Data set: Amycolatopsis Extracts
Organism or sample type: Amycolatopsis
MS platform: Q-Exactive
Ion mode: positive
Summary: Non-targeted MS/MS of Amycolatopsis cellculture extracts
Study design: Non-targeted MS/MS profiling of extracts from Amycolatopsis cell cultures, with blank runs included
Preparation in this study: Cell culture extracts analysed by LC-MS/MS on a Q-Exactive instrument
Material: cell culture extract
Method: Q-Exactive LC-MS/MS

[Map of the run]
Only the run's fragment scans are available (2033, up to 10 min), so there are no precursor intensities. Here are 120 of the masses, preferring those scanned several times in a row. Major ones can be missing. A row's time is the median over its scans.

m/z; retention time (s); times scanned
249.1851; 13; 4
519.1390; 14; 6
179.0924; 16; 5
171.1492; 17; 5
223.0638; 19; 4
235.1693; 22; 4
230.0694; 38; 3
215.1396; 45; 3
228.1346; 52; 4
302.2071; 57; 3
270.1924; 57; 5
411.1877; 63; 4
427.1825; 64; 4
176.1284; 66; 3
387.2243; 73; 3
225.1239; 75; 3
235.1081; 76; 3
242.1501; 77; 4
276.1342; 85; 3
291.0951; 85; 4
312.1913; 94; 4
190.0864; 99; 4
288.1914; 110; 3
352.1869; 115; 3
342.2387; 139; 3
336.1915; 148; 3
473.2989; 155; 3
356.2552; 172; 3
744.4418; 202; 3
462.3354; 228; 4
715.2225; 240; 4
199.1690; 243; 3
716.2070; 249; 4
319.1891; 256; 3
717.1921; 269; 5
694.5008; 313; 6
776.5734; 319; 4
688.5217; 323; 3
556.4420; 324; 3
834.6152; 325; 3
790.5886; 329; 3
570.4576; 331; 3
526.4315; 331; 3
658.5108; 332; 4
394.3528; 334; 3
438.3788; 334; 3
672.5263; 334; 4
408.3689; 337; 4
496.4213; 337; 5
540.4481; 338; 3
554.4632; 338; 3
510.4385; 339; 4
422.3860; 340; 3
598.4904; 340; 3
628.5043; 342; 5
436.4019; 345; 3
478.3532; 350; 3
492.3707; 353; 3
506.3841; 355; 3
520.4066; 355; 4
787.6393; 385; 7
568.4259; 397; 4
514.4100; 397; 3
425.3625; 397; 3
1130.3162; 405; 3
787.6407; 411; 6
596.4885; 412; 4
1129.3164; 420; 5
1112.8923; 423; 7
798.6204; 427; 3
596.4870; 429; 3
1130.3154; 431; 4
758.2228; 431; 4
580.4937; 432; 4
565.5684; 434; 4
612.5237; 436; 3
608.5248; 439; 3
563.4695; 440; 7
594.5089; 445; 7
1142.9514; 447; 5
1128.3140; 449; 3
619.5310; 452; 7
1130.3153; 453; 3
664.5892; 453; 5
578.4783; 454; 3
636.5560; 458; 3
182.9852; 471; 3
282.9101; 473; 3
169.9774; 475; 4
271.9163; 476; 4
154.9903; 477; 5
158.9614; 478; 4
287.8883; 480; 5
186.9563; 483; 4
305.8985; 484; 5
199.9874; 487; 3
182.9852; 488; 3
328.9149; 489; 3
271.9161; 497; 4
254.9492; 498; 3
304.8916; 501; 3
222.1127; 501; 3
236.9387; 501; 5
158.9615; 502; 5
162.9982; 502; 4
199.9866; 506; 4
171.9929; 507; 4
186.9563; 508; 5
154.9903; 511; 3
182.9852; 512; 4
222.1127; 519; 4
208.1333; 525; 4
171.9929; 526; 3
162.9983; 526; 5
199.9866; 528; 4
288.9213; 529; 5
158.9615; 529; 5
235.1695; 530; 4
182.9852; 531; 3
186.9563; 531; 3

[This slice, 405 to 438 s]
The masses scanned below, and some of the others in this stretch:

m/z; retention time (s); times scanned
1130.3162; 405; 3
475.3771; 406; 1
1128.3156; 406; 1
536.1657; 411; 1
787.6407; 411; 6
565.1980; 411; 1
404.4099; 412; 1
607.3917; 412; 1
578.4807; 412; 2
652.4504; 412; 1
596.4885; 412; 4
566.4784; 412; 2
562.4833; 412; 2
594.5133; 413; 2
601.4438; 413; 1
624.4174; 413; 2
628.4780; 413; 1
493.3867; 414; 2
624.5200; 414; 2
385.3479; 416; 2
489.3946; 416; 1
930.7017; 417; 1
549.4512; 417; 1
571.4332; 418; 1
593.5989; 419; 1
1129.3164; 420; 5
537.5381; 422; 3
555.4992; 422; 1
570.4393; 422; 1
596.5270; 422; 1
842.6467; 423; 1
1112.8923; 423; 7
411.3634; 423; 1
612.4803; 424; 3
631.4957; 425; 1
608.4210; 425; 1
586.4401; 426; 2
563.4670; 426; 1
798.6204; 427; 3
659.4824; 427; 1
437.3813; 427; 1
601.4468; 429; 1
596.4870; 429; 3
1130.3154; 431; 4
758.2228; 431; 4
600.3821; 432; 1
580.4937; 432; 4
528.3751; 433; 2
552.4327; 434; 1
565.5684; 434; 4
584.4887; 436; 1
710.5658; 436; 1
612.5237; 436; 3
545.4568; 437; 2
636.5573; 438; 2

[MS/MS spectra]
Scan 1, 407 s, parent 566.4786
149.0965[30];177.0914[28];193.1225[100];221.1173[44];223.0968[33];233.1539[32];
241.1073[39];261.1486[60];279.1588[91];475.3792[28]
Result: Best ion formula, uncertain: C34H64NO5+. This scan alone may not settle the call. (p = 0.67)

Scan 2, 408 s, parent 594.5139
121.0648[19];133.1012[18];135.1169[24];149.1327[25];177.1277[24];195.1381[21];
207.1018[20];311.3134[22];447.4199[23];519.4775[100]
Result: Small ions: 149.1327 C11H17+, 135.1169 C10H15+, 133.1012 C10H13+.

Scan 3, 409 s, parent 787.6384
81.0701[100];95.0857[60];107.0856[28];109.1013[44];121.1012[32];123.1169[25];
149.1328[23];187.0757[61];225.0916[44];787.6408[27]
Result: Likely formula C56H82O2 ([M+H]+, ion C56H83O2+). (p = 0.82).
Ranked candidates for C56H82O2 [M+H]+: beta-dihydromenaquinone-9, CC(C)=CCCC(C)=CCCC(C)=CCCC(C)=CCCC(C)=CCCC(C)=CCCC(C)=CCCC(C)CCCC(C)=CCC1=C(C)C(=O)c2ccccc2C1=O, p=0.16; not listed, p=0.84

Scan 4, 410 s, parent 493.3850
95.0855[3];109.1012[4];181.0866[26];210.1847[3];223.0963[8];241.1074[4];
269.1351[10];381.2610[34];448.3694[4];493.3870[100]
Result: Peaks explained: 381.2610 C20H38NaO5+, 181.0866 C10H13O3+. Likely formula C28H54O5 ([M+Na]+, ion C28H54NaO5+). (p = 0.87)

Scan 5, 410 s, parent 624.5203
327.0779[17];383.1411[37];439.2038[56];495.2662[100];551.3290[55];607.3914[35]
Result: Best ion formula, uncertain: C37H70NO6+. Another ion of the same compound would help confirm this. Much of the strong signal is not assigned to this ion.

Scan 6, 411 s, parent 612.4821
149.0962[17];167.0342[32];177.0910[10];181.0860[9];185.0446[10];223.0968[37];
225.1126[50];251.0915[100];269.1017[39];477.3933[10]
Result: No confident match or formula.

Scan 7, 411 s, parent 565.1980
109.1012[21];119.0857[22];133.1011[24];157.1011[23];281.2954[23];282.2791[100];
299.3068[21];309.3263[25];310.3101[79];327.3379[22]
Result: Small ions: 157.1011 C12H13+, 133.1011 C10H13+, 119.0857 C9H11+, 109.1012 C8H13+.

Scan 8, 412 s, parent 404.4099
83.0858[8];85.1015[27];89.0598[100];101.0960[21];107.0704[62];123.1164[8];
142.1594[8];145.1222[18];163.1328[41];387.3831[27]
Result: Mass differences fit NH3 to 387.3831. Small ions: 163.1328 C8H19O3+, 142.1594 C9H20N+, 107.0704 C4H11O3+, 89.0598 C4H9O2+, 85.1015 C6H13+.

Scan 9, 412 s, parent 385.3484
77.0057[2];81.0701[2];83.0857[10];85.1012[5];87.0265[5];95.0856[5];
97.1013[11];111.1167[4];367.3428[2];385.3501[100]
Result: Fragments: 111.1167 C8H15+, 97.1013 C7H13+, 95.0856 C7H11+, 87.0265 C4H7S+, 85.1012 C6H13+, 83.0857 C6H11+. Best ion formula, uncertain: C24H49OS+. (p = 0.73)

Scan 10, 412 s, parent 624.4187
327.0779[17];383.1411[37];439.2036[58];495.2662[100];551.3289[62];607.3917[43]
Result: Best ion formula, uncertain: C38H59NO4P+. (p = 0.64).
Ranked candidates for C38H55O4P [M+NH4]+: CC(C)(C)c1ccc(OP(=O)(Oc2ccc(C(C)(C)C)cc2C(C)(C)C)Oc2ccc(C(C)(C)C)cc2C(C)(C)C)cc1 (in silico), p=0.17; not listed, p=0.83

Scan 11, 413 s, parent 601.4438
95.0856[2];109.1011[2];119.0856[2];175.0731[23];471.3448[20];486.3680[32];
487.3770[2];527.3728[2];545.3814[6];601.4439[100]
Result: Best ion formula, uncertain: C35H62NaO6+. (p = 0.60)

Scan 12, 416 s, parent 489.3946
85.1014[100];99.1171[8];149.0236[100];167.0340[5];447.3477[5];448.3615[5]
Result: Best ion formula, uncertain: C31H53O4+. (p = 0.85)

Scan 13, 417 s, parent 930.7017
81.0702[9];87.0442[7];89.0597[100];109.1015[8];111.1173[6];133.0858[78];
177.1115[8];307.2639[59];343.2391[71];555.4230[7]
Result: Small ions: 111.1173 C8H15+, 109.1015 C8H13+, 89.0597 C4H9O2+, 87.0442 C4H7O2+, 81.0702 C6H9+.

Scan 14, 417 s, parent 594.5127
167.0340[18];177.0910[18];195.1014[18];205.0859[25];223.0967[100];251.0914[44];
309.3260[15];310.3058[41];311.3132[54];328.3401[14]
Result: No confident match or formula.

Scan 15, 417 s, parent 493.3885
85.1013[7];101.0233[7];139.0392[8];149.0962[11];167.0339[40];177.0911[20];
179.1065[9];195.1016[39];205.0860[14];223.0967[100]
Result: Fragments: 223.0967 C12H15O4+, 195.1016 C11H15O3+, 167.0339 C8H7O4+. Best ion formula, uncertain: C30H53O5+. (p = 0.84)

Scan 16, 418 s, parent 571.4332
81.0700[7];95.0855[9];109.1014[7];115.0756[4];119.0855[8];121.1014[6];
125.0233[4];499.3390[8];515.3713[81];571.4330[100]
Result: Fragment formulas: 515.3713 C30H52NaO5+, 119.0855 C9H11+, 95.0855 C7H11+. Best ion formula, uncertain: C34H60NaO5+. (p = 0.61).
Ranked candidates for C34H60O5 [M+Na]+: COC1CCC2(C)C(C1)CC(OC)C1C2CC(OC)C2(C)C(C(C)CC(C)C(C)C(=O)OC(C)(C)C)CCC12, p=0.10; not listed, p=0.90

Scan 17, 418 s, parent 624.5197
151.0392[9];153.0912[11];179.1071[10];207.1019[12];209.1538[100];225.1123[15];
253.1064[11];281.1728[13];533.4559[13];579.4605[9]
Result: Candidate ion formulas, none certain: C37H70NO6+, score 0.75. Top candidate: [M+NH4]+ of C37H66O6. Assuming C37H70NO6+: assigned ions: 533.4559 C34H61O4+, 225.1123 C12H17O4+, 209.1538 C13H21O2+. Mass differences fit C3H9NO2 to 533.4559.

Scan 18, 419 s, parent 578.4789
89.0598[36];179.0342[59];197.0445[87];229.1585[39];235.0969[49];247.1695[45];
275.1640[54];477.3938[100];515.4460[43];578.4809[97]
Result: Best ion formula, uncertain: C35H64NO5+. (p = 0.79)

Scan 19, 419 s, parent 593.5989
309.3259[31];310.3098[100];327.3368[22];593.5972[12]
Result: [M+H]+ of C38H76N2O2; probably CCCCCCCCCCCCCCCCCC(=O)NCCNC(=O)CCCCCCCCCCCCCCCCC or a near isomer. (p = 0.75) Class: Fatty Acyls.

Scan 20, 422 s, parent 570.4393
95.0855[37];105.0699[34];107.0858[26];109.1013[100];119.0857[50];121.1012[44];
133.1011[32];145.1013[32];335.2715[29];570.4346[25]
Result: Candidate ion formulas, none certain: C32H60NO7+, score 0.12. Small ions: 121.1012 C9H13+, 119.0857 C9H11+, 109.1013 C8H13+, 105.0699 C8H9+, 95.0855 C7H11+.

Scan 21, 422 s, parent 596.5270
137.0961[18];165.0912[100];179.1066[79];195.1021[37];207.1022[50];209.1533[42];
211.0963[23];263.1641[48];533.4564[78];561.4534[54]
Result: Peaks explained: 179.1066 C11H15O2+, 165.0912 C10H13O2+. Best ion formula, uncertain: C36H70NO5+.

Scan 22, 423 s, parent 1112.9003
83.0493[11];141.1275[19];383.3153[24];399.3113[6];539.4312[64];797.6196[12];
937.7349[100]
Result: Likely formula C64H118O13 ([M+NH4]+, ion C64H122NO13+). (p = 0.80). Class: Carboxylic acids and derivatives.
Ranked candidates for C64H118O13 [M+NH4]+: CCCCCCCCC(=O)OCC(COCC(COC(=O)CCCCCCCC)(COC(=O)CCCCCCCC)COC(=O)CCCCCCCC)(COC(=O)CCCCCCCC)COC(=O)CCCCCCCC, p=0.35; CC(C)CCCCCC(=O)OCC(COCC(COC(=O)CCCCCC(C)C)(COC(=O)CCCCCC(C)C)COC(=O)CCCCCC(C)C)(COC(=O)CCCCCC(C)C)COC(=O)CCCCCC(C)C, p=0.26; CC(CC(=O)OCC(COCC(COC(=O)CC(C)CC(C)(C)C)(COC(=O)CC(C)CC(C)(C)C)COC(=O)CC(C)CC(C)(C)C)(COC(=O)CC(C)CC(C)(C)C)COC(=O)CC(C)CC(C)(C)C)CC(C)(C)C, p=0.06; not listed, p=0.33

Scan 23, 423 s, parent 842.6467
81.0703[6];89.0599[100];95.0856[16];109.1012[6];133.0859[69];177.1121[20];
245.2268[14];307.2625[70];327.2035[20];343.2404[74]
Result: Small ions: 109.1012 C8H13+, 95.0856 C7H11+, 89.0599 C4H9O2+, 81.0703 C6H9+.

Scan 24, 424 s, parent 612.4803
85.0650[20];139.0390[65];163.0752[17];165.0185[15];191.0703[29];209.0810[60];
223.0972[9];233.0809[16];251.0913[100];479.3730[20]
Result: Small ions: 85.0650 C5H9O+.

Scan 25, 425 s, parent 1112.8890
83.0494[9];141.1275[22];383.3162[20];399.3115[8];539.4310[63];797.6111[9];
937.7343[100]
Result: Likely formula C64H118O13 ([M+NH4]+, ion C64H122NO13+). (p = 0.80).
Ranked candidates for C64H118O13 [M+NH4]+: CCCCCCCCC(=O)OCC(COCC(COC(=O)CCCCCCCC)(COC(=O)CCCCCCCC)COC(=O)CCCCCCCC)(COC(=O)CCCCCCCC)COC(=O)CCCCCCCC, p=0.35; CC(C)CCCCCC(=O)OCC(COCC(COC(=O)CCCCCC(C)C)(COC(=O)CCCCCC(C)C)COC(=O)CCCCCC(C)C)(COC(=O)CCCCCC(C)C)COC(=O)CCCCCC(C)C, p=0.26; CC(CC(=O)OCC(COCC(COC(=O)CC(C)CC(C)(C)C)(COC(=O)CC(C)CC(C)(C)C)COC(=O)CC(C)CC(C)(C)C)(COC(=O)CC(C)CC(C)(C)C)COC(=O)CC(C)CC(C)(C)C)CC(C)(C)C, p=0.06; not listed, p=0.33

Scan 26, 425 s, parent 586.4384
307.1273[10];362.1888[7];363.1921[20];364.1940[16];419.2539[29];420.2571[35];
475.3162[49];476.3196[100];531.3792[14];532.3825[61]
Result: Best ion formula, uncertain: C36H61NO3P+. This scan alone may not settle the call. Much of the strong signal is not assigned to this ion.

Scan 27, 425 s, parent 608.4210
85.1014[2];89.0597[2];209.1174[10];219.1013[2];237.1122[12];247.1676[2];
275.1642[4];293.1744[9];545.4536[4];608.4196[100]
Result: Best ion formula, uncertain: C36H60NNaO3P+. Another ion of the same compound would help confirm this.

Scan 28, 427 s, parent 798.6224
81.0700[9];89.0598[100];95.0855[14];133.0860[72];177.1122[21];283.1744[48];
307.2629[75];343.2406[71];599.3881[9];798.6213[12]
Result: Small ions: 95.0855 C7H11+, 89.0598 C4H9O2+, 81.0700 C6H9+.

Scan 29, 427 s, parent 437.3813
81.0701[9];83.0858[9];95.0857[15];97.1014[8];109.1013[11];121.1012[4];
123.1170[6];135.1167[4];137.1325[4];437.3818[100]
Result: Candidate ion formulas, none certain: C28H53OS+, score 0.37. Small ions: 109.1013 C8H13+, 97.1014 C7H13+, 95.0857 C7H11+, 83.0858 C6H11+, 81.0701 C6H9+.

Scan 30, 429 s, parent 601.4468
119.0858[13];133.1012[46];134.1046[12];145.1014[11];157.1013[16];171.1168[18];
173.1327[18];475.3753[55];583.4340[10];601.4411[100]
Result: Small ions: 173.1327 C13H17+, 171.1168 C13H15+, 157.1013 C12H13+, 133.1012 C10H13+, 119.0858 C9H11+.

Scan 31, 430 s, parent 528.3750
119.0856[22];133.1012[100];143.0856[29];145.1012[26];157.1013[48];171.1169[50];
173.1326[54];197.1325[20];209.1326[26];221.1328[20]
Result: Candidate ion formulas, none certain: C25H54NO10+, score 0.29. Small ions: 173.1326 C13H17+, 171.1169 C13H15+, 157.1013 C12H13+, 143.0856 C11H11+, 133.1012 C10H13+.

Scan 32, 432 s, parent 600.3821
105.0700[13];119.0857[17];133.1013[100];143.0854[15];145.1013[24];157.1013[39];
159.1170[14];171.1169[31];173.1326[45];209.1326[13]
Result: Candidate ion formulas, none certain: C35H55NO5P+, score 0.16. Small ions: 173.1326 C13H17+, 171.1169 C13H15+, 157.1013 C12H13+, 145.1013 C11H13+, 133.1013 C10H13+.

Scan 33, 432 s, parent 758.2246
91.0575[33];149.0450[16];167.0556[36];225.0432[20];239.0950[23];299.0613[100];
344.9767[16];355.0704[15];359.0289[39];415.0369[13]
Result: Reads as siloxane background ion. (p = 0.95)

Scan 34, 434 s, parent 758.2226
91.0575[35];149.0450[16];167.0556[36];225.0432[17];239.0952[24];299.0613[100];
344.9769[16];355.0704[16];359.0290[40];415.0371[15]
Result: Reads as siloxane background ion. (p = 0.95)

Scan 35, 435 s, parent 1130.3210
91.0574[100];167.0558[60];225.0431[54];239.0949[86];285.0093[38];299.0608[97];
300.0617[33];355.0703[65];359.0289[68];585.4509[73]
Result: Reads as siloxane background ion. (p = 0.95)

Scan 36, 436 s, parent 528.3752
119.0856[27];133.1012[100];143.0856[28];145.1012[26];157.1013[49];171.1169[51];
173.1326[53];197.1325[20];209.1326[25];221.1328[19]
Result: Candidate ion formulas, none certain: C25H54NO10+, score 0.53. Top candidate: [M+NH4]+ of C25H50O10. Assuming C25H54NO10+: fragment formulas: 173.1326 C13H17+, 171.1169 C13H15+, 157.1013 C12H13+, 143.0856 C11H11+, 133.1012 C10H13+, 119.0856 C9H11+.

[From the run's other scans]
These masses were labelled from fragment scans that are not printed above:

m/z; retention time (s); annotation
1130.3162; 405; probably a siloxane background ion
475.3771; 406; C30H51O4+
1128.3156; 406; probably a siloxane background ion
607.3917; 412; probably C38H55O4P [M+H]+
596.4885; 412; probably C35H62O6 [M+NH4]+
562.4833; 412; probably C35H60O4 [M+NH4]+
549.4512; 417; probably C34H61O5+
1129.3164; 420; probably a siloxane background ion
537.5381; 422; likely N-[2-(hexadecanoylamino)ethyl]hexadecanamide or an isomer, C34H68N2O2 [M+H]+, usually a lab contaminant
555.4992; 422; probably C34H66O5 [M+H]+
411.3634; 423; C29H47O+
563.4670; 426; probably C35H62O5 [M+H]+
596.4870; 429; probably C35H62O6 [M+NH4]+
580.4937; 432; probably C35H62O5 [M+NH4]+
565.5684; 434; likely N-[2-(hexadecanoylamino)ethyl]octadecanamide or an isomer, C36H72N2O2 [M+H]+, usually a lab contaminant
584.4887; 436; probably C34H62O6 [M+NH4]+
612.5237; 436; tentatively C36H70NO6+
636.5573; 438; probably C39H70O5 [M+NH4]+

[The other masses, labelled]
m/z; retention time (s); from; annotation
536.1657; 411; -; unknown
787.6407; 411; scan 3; probably C56H82O2 [M+H]+
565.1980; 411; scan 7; unknown
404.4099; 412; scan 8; unknown
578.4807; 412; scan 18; tentatively C35H64NO5+
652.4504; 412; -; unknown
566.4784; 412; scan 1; tentatively C34H64NO5+
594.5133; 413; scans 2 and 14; unknown
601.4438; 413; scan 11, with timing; probably [M+Na]+ of the molecule that gives 596.4885 (C35H62O6)
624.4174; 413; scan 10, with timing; probably [M+NH4]+ of the molecule that gives 607.3917 (C38H55O4P)
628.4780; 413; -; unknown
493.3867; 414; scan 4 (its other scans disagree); probably C28H54O5 [M+Na]+
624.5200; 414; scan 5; tentatively C37H70NO6+ (the spectrum may be mixed)
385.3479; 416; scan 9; tentatively C24H49OS+
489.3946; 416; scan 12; tentatively C31H53O4+
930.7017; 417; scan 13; unknown
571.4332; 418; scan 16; tentatively C34H60NaO5+
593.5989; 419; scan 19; likely CCCCCCCCCCCCCCCCCC(=O)NCCNC(=O)CCCCCCCCCCCCCCCCC or an isomer, C38H76N2O2 [M+H]+, usually a lab contaminant
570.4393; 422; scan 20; unknown
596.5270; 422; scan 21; tentatively C36H70NO5+
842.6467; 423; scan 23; unknown
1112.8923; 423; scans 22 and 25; probably C64H118O13 [M+NH4]+
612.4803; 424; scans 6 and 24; unknown
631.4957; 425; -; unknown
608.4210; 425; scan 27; tentatively C36H60NNaO3P+
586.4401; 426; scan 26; tentatively C36H61NO3P+ (the spectrum may be mixed)
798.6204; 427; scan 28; unknown
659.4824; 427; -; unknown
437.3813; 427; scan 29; unknown
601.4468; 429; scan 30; unknown
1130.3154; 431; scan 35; probably a siloxane background ion
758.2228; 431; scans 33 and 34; probably a siloxane background ion
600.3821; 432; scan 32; unknown
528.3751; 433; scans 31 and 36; unknown
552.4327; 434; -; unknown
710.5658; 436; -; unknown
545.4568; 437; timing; probably [M+H-H2O]+ of the molecule that gives 580.4937 (C35H62O5)

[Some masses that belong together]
- At 412 s, 2 masses probably come from one molecule, C38H55O4P: 607.3917 [M+H]+ and 624.4174 [M+NH4]+.
- At 412 s, 2 masses probably come from one molecule, C35H62O6: 596.4885 [M+NH4]+ and 601.4438 [M+Na]+.
- At 432 s, 2 masses probably come from one molecule, C35H62O5: 580.4937 [M+NH4]+ and 545.4568 [M+H-H2O]+.